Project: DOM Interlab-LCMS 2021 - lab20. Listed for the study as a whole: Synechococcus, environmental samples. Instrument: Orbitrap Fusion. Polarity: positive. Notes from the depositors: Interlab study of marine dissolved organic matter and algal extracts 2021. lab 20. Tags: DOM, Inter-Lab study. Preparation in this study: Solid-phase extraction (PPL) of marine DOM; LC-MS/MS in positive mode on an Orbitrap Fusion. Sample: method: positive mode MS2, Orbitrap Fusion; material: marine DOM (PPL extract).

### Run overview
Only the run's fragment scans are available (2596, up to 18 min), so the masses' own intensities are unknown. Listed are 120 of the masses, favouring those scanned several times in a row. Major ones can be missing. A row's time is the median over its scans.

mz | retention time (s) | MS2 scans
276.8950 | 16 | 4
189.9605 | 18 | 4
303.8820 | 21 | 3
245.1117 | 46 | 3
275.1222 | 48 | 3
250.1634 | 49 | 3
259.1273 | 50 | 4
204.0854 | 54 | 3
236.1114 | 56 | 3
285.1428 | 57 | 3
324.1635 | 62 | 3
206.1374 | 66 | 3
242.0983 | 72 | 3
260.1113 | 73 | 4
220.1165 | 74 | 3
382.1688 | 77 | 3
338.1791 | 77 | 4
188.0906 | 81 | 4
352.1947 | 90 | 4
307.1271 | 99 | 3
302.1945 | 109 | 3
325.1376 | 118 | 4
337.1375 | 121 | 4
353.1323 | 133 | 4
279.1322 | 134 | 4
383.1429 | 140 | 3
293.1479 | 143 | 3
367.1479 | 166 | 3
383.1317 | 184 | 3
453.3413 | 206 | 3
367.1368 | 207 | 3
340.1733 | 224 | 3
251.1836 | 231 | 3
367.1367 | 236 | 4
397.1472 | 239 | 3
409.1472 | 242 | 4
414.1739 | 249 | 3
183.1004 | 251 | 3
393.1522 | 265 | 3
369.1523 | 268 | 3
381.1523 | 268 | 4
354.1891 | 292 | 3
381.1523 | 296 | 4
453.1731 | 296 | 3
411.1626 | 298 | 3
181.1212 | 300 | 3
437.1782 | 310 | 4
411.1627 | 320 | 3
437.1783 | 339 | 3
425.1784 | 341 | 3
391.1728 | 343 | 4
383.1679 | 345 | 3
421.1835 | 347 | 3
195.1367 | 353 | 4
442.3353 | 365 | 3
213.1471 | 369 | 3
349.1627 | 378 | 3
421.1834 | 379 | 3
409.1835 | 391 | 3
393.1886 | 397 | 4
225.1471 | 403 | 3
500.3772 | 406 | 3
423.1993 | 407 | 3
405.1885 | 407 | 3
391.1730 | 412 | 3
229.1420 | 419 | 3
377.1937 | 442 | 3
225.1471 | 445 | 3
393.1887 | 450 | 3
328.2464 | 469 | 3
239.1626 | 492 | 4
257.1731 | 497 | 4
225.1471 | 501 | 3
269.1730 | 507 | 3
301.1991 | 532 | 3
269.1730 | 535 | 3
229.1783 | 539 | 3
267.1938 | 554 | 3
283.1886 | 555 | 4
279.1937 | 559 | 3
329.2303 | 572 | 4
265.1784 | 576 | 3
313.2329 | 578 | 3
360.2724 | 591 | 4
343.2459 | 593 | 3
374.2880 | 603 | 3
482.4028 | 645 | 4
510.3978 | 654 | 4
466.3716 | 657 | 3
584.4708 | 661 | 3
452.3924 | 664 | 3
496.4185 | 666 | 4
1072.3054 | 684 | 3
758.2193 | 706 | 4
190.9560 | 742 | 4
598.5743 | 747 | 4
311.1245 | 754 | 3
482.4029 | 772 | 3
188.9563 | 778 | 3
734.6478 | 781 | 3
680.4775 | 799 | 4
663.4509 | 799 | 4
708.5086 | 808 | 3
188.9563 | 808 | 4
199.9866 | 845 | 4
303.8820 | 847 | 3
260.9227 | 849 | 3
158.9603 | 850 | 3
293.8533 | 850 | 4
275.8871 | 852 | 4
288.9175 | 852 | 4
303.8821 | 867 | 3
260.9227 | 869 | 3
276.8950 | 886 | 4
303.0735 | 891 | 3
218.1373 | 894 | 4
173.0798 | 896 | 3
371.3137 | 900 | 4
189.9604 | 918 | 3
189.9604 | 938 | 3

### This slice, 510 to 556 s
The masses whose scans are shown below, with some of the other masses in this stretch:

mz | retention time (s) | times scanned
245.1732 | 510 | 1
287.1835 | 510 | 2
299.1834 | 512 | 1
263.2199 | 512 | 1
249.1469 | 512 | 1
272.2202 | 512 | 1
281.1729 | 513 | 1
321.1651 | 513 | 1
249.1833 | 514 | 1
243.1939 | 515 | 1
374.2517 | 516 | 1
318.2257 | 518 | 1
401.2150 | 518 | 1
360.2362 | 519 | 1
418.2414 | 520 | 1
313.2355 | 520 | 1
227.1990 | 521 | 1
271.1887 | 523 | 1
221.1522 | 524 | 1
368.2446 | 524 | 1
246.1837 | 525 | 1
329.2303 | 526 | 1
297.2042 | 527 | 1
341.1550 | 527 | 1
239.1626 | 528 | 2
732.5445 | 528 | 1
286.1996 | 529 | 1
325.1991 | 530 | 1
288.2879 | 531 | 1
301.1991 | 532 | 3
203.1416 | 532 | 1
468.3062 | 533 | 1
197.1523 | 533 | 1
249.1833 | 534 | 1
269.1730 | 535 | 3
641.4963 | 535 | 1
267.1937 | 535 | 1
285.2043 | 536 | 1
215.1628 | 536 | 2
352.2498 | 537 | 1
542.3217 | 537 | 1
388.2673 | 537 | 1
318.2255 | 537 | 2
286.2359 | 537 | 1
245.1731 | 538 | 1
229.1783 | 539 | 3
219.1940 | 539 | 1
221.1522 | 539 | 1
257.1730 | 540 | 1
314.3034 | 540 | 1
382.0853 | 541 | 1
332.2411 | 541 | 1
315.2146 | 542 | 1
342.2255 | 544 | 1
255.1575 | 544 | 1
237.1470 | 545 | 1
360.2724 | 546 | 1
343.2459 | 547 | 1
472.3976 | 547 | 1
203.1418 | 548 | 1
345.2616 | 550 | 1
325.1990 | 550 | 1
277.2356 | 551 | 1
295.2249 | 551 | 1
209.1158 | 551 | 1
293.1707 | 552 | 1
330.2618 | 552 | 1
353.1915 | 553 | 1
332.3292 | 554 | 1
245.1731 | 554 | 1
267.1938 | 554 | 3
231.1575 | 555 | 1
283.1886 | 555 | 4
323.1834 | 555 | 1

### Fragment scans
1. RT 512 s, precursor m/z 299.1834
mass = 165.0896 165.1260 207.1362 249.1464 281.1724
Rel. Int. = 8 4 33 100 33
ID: Composition C16H27O5+; not identified further. (p = 1.00).
Peak assignments:
- 165.0896: C10H13O2+
- 207.1362: C13H19O2+
- 249.1464: C15H21O3+
- 281.1724: C16H25O4+

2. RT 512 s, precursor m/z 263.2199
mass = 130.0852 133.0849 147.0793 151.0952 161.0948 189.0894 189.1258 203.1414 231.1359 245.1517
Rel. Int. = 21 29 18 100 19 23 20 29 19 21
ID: Ion formula probably C14H31O4+.

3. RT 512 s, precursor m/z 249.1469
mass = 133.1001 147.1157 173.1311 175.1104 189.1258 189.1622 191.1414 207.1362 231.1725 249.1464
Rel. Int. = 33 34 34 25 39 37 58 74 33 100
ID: Composition C15H21O3+; not identified further. (p = 1.00).
Peak assignments:
- 133.1001: C10H13+
- 147.1157: C11H15+
- 173.1311: C13H17+
- 175.1104: C12H15O+
- 189.1258: C13H17O+
- 191.1414: C13H19O+
- 207.1362: C13H19O2+
- 249.1464: precursor

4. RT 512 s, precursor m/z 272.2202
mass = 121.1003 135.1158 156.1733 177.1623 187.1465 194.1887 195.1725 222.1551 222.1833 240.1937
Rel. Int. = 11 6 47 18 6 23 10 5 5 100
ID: Composition C15H30NO3+; not identified further. (p = 1.00).
Peak assignments:
- 121.1003: C9H13+
- 135.1158: C10H15+
- 156.1733: C10H22N+
- 177.1623: C13H21+
- 187.1465: C14H19+
- 194.1887: C13H24N+
- 195.1725: C13H23O+
- 222.1833: C14H24NO+
- 240.1937: C14H26NO2+

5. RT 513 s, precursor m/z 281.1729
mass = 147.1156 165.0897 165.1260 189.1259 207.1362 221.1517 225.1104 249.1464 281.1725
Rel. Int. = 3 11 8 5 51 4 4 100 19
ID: Level 3: related to the [M+H]+ ion of Methyl jasmonate, CCC=CCC1C(=O)CCC1CC(=O)OC, with +C3H4O (+56.0262 Da). 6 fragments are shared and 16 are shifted. Likely C16H24O4, observed as [M+H]+. The formula is firmer than the structure.
Peak assignments:
- 147.1156: C11H15+
- 165.0897: C10H13O2+
- 165.1260: C11H17O+
- 189.1259: C13H17O+
- 207.1362: C13H19O2+
- 221.1517: C14H21O2+
- 225.1104: C12H17O4+
- 249.1464: C15H21O3+
- 281.1725: precursor

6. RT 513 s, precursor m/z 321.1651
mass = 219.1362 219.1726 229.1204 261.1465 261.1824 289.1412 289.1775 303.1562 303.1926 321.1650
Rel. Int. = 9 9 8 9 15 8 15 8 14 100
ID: Composition C16H26NaO5+; not identified further. Another ion of the same compound would help confirm this. (p = 0.93).
Peak assignments:
- 219.1362: C14H19O2+
- 219.1726: C15H23O+
- 229.1204: C15H17O2+
- 261.1465: C16H21O3+
- 321.1650: precursor

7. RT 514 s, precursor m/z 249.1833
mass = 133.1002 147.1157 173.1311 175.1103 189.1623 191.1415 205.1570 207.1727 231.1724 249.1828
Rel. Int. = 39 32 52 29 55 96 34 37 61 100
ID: Composition C16H25O2+; not identified further. (p = 1.00).
Peak assignments:
- 133.1002: C10H13+
- 147.1157: C11H15+
- 173.1311: C13H17+
- 175.1103: C12H15O+
- 189.1623: C14H21+
- 191.1415: C13H19O+
- 205.1570: C14H21O+
- 207.1727: C14H23O+
- 231.1724: C16H23O+
- 249.1828: precursor

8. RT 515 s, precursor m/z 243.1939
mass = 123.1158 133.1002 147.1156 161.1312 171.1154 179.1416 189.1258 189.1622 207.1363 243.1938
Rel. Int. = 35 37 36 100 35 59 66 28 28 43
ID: Ion C14H27O3+, likely [M+H]+ of C14H26O3; structure open. (p = 0.86).
Peak assignments:
- 123.1158: C9H15+
- 133.1002: C10H13+
- 147.1156: C11H15+
- 161.1312: C12H17+
- 179.1416: C12H19O+
- 189.1622: C14H21+
- 243.1938: precursor

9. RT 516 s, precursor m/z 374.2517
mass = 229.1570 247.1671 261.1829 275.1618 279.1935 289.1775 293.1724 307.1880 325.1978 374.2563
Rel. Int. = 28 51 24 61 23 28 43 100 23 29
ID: Ion C19H36NO6+, likely [M+NH4]+ of C19H32O6; structure open. (p = 0.94).
Peak assignments:
- 229.1570: C16H21O+
- 247.1671: C16H23O2+
- 261.1829: C17H25O2+
- 275.1618: C17H23O3+
- 279.1935: C17H27O3+
- 289.1775: C18H25O3+
- 293.1724: C17H25O4+
- 307.1880: C18H27O4+
- 325.1978: C18H29O5+

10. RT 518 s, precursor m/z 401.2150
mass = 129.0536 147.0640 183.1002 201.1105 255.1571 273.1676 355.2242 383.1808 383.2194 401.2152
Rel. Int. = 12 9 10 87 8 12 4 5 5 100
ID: Ion formula probably C20H33O8+. (p = 0.84).
Peak assignments:
- 129.0536: C6H9O3+
- 147.0640: C6H11O4+
- 183.1002: C10H15O3+
- 201.1105: C10H17O4+
- 255.1571: C14H23O4+
- 273.1676: C14H25O5+
- 401.2152: precursor

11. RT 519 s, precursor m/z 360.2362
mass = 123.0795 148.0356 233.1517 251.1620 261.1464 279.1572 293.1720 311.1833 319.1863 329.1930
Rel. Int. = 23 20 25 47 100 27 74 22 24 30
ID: Ion formula probably C18H34NO6+. (p = 0.55).
Peak assignments:
- 123.0795: C8H11O+
- 233.1517: C15H21O2+
- 251.1620: C15H23O3+
- 261.1464: C16H21O3+
- 279.1572: C16H23O4+
- 293.1720: C17H25O4+
- 311.1833: C17H27O5+
- 329.1930: C17H29O6+

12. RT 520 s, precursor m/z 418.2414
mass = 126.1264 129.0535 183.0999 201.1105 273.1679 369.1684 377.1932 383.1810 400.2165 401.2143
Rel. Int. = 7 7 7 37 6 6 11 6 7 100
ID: [M+NH4]+ of C20H32O8; best candidate, uncertain: (AA-BD)2 cylic, O=C1CCCCC(=O)OCCCCOC(=O)CCCCC(=O)OCCCCO1. A better scan would help confirm this. (p = 0.56).
Ranked candidates for C20H32O8 [M+NH4]+:
- (AA-BD)2 cylic, O=C1CCCCC(=O)OCCCCOC(=O)CCCCC(=O)OCCCCO1: 56%
- not listed: 44%
Peak assignments:
- 129.0535: C6H9O3+
- 183.0999: C10H15O3+
- 201.1105: C10H17O4+
- 273.1679: C14H25O5+
- 401.2143: C20H33O8+

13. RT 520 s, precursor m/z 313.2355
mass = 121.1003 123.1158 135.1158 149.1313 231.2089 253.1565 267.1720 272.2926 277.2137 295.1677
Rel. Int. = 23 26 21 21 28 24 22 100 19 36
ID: Composition C18H33O4+; not identified further.

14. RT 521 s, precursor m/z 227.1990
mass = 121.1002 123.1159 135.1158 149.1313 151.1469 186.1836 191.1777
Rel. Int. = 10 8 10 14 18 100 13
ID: Ion C14H27O2+, likely [M+H]+ of C14H26O2; structure open. Some main peaks are unassigned, so the spectrum may be mixed.

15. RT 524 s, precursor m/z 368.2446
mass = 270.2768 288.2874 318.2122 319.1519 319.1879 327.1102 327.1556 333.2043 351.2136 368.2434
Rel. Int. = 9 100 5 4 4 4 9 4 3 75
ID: Ion formula probably C17H38NO5S+. Another ion of the same compound would help confirm this. (p = 0.58).
Peak assignments:
- 270.2768: C17H36NO+
- 288.2874: C17H38NO2+
- 368.2434: precursor

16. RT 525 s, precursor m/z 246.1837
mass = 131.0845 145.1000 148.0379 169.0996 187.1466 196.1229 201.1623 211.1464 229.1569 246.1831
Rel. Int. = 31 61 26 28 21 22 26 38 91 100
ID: Composition C16H24NO+; not identified further. (p = 0.99).
Peak assignments:
- 131.0845: C10H11+
- 145.1000: C11H13+
- 169.0996: C13H13+
- 187.1466: C14H19+
- 196.1229: C15H16+•
- 201.1623: C15H21+
- 211.1464: C16H19+
- 229.1569: C16H21O+
- 246.1831: precursor

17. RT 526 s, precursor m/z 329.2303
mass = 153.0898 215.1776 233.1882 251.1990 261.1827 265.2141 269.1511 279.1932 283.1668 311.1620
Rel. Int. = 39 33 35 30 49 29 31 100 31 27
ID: Ion C18H33O5+, likely [M+H]+ of C18H32O5; structure open. (p = 0.85).
Peak assignments:
- 153.0898: C9H13O2+
- 215.1776: C16H23+
- 233.1882: C16H25O+
- 251.1990: C16H27O2+
- 261.1827: C17H25O2+
- 265.2141: C17H29O2+
- 279.1932: C17H27O3+

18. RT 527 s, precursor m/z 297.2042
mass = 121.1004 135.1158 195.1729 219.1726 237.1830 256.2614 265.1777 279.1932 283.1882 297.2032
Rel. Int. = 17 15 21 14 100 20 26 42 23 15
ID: Composition C17H29O4+; not identified further. (p = 0.98).
Peak assignments:
- 121.1004: C9H13+
- 135.1158: C10H15+
- 195.1729: C13H23O+
- 219.1726: C15H23O+
- 237.1830: C15H25O2+
- 265.1777: C16H25O3+
- 279.1932: C17H27O3+
- 283.1882: C16H27O4+
- 297.2032: precursor

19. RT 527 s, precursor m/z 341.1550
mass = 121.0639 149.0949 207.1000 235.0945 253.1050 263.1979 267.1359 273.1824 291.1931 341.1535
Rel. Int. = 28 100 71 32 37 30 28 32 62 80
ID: Low-mass fragments fit 149.0949 C10H13O+, 121.0639 C8H9O+.

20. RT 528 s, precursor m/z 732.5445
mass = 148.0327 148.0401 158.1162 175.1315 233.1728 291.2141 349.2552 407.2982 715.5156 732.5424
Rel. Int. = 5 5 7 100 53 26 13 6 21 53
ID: Mass differences fit NH3 to 715.5156. Low-mass fragments fit 158.1162 C8H16NO2+.

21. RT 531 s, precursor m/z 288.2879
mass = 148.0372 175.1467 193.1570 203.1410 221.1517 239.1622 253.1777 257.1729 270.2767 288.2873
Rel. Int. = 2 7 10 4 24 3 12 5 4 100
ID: Ion C17H38NO2+, likely [M+NH4]+ of C17H34O2; structure open.

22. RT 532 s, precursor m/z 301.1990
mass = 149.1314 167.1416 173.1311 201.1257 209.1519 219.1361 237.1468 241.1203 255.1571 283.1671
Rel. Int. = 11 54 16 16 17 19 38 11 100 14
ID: Ion C16H29O5+, likely [M+H]+ of C16H28O5; structure open. (p = 0.83).
Peak assignments:
- 149.1314: C11H17+
- 167.1416: C11H19O+
- 173.1311: C13H17+
- 201.1257: C14H17O+
- 209.1519: C13H21O2+
- 219.1361: C14H19O2+
- 237.1468: C14H21O3+
- 255.1571: C14H23O4+

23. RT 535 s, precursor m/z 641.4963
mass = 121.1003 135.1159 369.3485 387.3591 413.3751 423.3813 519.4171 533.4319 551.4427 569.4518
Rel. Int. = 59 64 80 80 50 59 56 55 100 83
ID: Low-mass fragments fit 135.1159 C10H15+, 121.1003 C9H13+. Ranked ion formulas (unconfirmed): C38H65N4O4+ 0.20.

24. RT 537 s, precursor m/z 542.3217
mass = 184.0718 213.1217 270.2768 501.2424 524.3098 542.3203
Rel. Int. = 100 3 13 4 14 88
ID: A weak lead: LPC 20:5, C28H48NO7P, [M+H]+. (p = 0.54).
Peak assignments:
- 184.0718: C5H15NO4P+
- 270.2768: C17H36NO+
- 524.3098: C28H47NO6P+
- 542.3203: precursor

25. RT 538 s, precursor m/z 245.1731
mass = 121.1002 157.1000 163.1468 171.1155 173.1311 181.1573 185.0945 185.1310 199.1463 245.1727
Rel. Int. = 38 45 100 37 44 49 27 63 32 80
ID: Ion formula probably C13H25O4+. (p = 0.85).
Ranked candidates for C13H24O4 [M+H]+:
- Brassylic acid, O=C(O)CCCCCCCCCCCC(=O)O: 24%
- 2-pentanoyloxypropyl pentanoate, CCCCC(=O)OCC(C)OC(=O)CCCC: 4%
- not listed: 72%
Peak assignments:
- 121.1002: C9H13+
- 157.1000: C12H13+
- 163.1468: C12H19+
- 173.1311: C13H17+
- 181.1573: C12H21O+
- 245.1727: precursor

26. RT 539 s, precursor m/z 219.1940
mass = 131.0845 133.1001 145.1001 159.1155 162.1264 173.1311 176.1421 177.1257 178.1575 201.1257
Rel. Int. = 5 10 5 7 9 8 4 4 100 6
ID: Ion formula probably C12H27O3+.

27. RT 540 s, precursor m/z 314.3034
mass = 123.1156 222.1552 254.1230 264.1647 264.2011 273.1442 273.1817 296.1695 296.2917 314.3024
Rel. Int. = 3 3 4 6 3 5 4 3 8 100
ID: Composition C19H40NO2+; not identified further.

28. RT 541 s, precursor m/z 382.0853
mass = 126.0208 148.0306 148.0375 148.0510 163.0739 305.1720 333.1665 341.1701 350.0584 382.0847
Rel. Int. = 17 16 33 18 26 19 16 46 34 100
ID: Mass differences fit CH4O to 350.0584.

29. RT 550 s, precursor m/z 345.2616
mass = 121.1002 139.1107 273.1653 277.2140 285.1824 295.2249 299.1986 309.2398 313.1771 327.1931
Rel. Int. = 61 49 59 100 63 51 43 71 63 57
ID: Ion C19H37O5+, likely [M+H]+ of C19H36O5; structure open. (p = 0.80).
Peak assignments:
- 121.1002: C9H13+
- 139.1107: C9H15O+
- 277.2140: C18H29O2+
- 295.2249: C18H31O3+
- 309.2398: C19H33O3+

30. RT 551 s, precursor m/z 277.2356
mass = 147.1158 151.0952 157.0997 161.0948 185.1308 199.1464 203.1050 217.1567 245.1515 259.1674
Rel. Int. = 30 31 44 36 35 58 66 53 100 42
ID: Ion formula probably C15H33O4+. This spectrum alone may not be enough to confirm it. Some main peaks are unassigned, so the spectrum may be mixed.

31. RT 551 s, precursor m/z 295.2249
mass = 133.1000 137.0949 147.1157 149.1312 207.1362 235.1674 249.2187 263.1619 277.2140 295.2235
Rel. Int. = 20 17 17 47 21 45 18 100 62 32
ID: Composition C18H31O3+; not identified further. (p = 1.00).
Peak assignments:
- 133.1000: C10H13+
- 137.0949: C9H13O+
- 147.1157: C11H15+
- 149.1312: C11H17+
- 207.1362: C13H19O2+
- 235.1674: C15H23O2+
- 249.2187: C17H29O+
- 277.2140: C18H29O2+
- 295.2235: precursor

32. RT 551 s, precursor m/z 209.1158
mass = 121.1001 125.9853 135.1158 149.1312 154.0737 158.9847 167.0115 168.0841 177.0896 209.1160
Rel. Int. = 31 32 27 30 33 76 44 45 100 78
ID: Ion formula probably C12H17O3+.

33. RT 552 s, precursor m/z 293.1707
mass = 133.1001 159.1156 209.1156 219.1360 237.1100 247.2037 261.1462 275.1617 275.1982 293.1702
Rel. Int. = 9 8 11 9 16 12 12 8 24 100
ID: Ion C15H26NaO4+, likely [M+Na]+ of C15H26O4; structure open. Another ion of the same compound would help confirm this. (p = 0.77).
Peak assignments:
- 133.1001: C10H13+
- 159.1156: C12H15+
- 209.1156: C12H17O3+
- 219.1360: C14H19O2+
- 293.1702: precursor

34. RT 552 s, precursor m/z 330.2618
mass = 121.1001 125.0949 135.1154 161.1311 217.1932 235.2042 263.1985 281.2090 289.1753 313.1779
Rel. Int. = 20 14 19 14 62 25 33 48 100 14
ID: Composition C18H36NO4+; not identified further. (p = 1.00).
Peak assignments:
- 121.1001: C9H13+
- 125.0949: C8H13O+
- 135.1154: C10H15+
- 161.1311: C12H17+
- 217.1932: C16H25+
- 235.2042: C16H27O+
- 263.1985: C17H27O2+
- 281.2090: C17H29O3+

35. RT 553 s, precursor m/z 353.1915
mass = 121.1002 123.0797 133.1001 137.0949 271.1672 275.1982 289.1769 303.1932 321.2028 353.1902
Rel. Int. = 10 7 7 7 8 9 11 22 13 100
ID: Ion formula probably C17H30NaO6+. Another ion of the same compound would help confirm this.

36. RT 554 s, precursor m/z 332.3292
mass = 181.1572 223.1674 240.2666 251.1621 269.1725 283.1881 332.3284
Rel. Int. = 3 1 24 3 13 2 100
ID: [M]+ of C23H42N; probably Benzyl-dimethyl-tetradecylammonium, CCCCCCCCCCCCCC[N+](C)(C)Cc1ccccc1 or a near isomer. (p = 0.83). Class: Benzene and substituted derivatives.
Peak assignments:
- 240.2666: C16H34N+
- 332.3284: precursor

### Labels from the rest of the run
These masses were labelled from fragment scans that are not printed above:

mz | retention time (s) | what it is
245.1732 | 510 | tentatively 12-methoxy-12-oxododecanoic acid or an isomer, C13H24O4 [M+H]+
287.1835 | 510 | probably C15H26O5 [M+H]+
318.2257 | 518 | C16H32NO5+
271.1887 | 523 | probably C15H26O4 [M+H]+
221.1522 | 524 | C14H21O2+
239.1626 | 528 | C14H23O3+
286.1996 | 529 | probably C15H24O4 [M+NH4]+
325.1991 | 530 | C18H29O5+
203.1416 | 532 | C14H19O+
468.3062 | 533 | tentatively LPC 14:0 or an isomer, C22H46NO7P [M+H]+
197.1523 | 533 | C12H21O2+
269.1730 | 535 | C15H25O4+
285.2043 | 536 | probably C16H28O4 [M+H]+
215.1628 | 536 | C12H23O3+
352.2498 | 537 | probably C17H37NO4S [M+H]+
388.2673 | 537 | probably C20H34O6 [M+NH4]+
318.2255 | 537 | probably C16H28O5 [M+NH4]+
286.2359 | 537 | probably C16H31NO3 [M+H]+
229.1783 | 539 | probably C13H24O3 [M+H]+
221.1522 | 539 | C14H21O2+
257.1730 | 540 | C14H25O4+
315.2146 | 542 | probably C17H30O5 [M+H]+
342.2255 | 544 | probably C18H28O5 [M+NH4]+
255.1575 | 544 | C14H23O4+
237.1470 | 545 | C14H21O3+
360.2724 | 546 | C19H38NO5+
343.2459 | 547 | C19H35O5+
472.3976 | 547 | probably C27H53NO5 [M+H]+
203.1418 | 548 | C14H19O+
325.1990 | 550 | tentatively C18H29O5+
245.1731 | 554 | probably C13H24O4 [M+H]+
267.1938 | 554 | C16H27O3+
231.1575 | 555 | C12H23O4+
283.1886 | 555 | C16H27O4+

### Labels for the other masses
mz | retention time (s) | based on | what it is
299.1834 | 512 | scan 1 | C16H27O5+
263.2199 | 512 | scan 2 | tentatively C14H31O4+
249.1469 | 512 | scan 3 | C15H21O3+
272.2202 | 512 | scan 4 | C15H30NO3+
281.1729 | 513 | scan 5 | probably C16H24O4 [M+H]+
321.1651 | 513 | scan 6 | probably C16H26NaO5+
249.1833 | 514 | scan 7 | C16H25O2+
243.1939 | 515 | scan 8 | probably C14H26O3 [M+H]+
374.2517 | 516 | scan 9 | probably C19H32O6 [M+NH4]+
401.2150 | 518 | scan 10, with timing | probably [M+H]+ of the molecule that gives 418.2414 (tentatively (AA-BD)2 cylic), usually a lab contaminant
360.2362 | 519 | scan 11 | tentatively C18H34NO6+
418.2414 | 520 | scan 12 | tentatively (AA-BD)2 cylic, C20H32O8 [M+NH4]+, usually a lab contaminant
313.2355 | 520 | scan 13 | probably C18H33O4+
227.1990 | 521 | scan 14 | probably C14H26O2 [M+H]+ (the spectrum may be mixed)
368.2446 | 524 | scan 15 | tentatively C17H38NO5S+
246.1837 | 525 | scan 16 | C16H24NO+
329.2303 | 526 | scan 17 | probably C18H32O5 [M+H]+
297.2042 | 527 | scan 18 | C17H29O4+
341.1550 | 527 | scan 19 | unassigned
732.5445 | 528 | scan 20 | unassigned
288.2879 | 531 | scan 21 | probably C17H34O2 [M+NH4]+
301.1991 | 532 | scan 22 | probably C16H28O5 [M+H]+
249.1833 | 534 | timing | probably [M+H-2H2O]+ of the molecule that gives 285.2043 (C16H28O4)
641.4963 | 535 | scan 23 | unassigned
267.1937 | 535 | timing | probably [M+H-H2O]+ of the molecule that gives 285.2043 (C16H28O4)
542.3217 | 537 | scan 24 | tentatively LPC 20:5, C28H48NO7P [M+H]+
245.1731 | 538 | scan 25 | tentatively C13H25O4+
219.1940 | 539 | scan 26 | tentatively C12H27O3+
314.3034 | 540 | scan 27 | probably C19H40NO2+
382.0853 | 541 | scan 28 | unassigned
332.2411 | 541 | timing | probably [M+NH4]+ of the molecule that gives 315.2146 (C17H30O5)
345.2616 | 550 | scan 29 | probably C19H36O5 [M+H]+
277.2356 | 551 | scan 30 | tentatively C15H33O4+ (the spectrum may be mixed)
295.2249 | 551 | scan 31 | C18H31O3+
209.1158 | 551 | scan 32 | tentatively C12H17O3+
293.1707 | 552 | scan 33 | probably C15H26O4 [M+Na]+
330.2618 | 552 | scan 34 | C18H36NO4+
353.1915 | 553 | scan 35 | tentatively C17H30NaO6+
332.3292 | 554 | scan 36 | likely Benzyl-dimethyl-tetradecylammonium or an isomer, C23H42N [M]+, usually a lab contaminant
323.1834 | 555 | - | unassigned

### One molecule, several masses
- At 520 s, 2 masses probably come from one molecule, tentatively (AA-BD)2 cylic (C20H32O8), usually a lab contaminant: 418.2414 [M+NH4]+ and 401.2150 [M+H]+.
- At 536 s, 3 masses probably come from one molecule, C16H28O4: 285.2043 [M+H]+, 267.1937 [M+H-H2O]+ and 249.1833 [M+H-2H2O]+.
- At 542 s, 2 masses probably come from one molecule, C17H30O5: 315.2146 [M+H]+ and 332.2411 [M+NH4]+.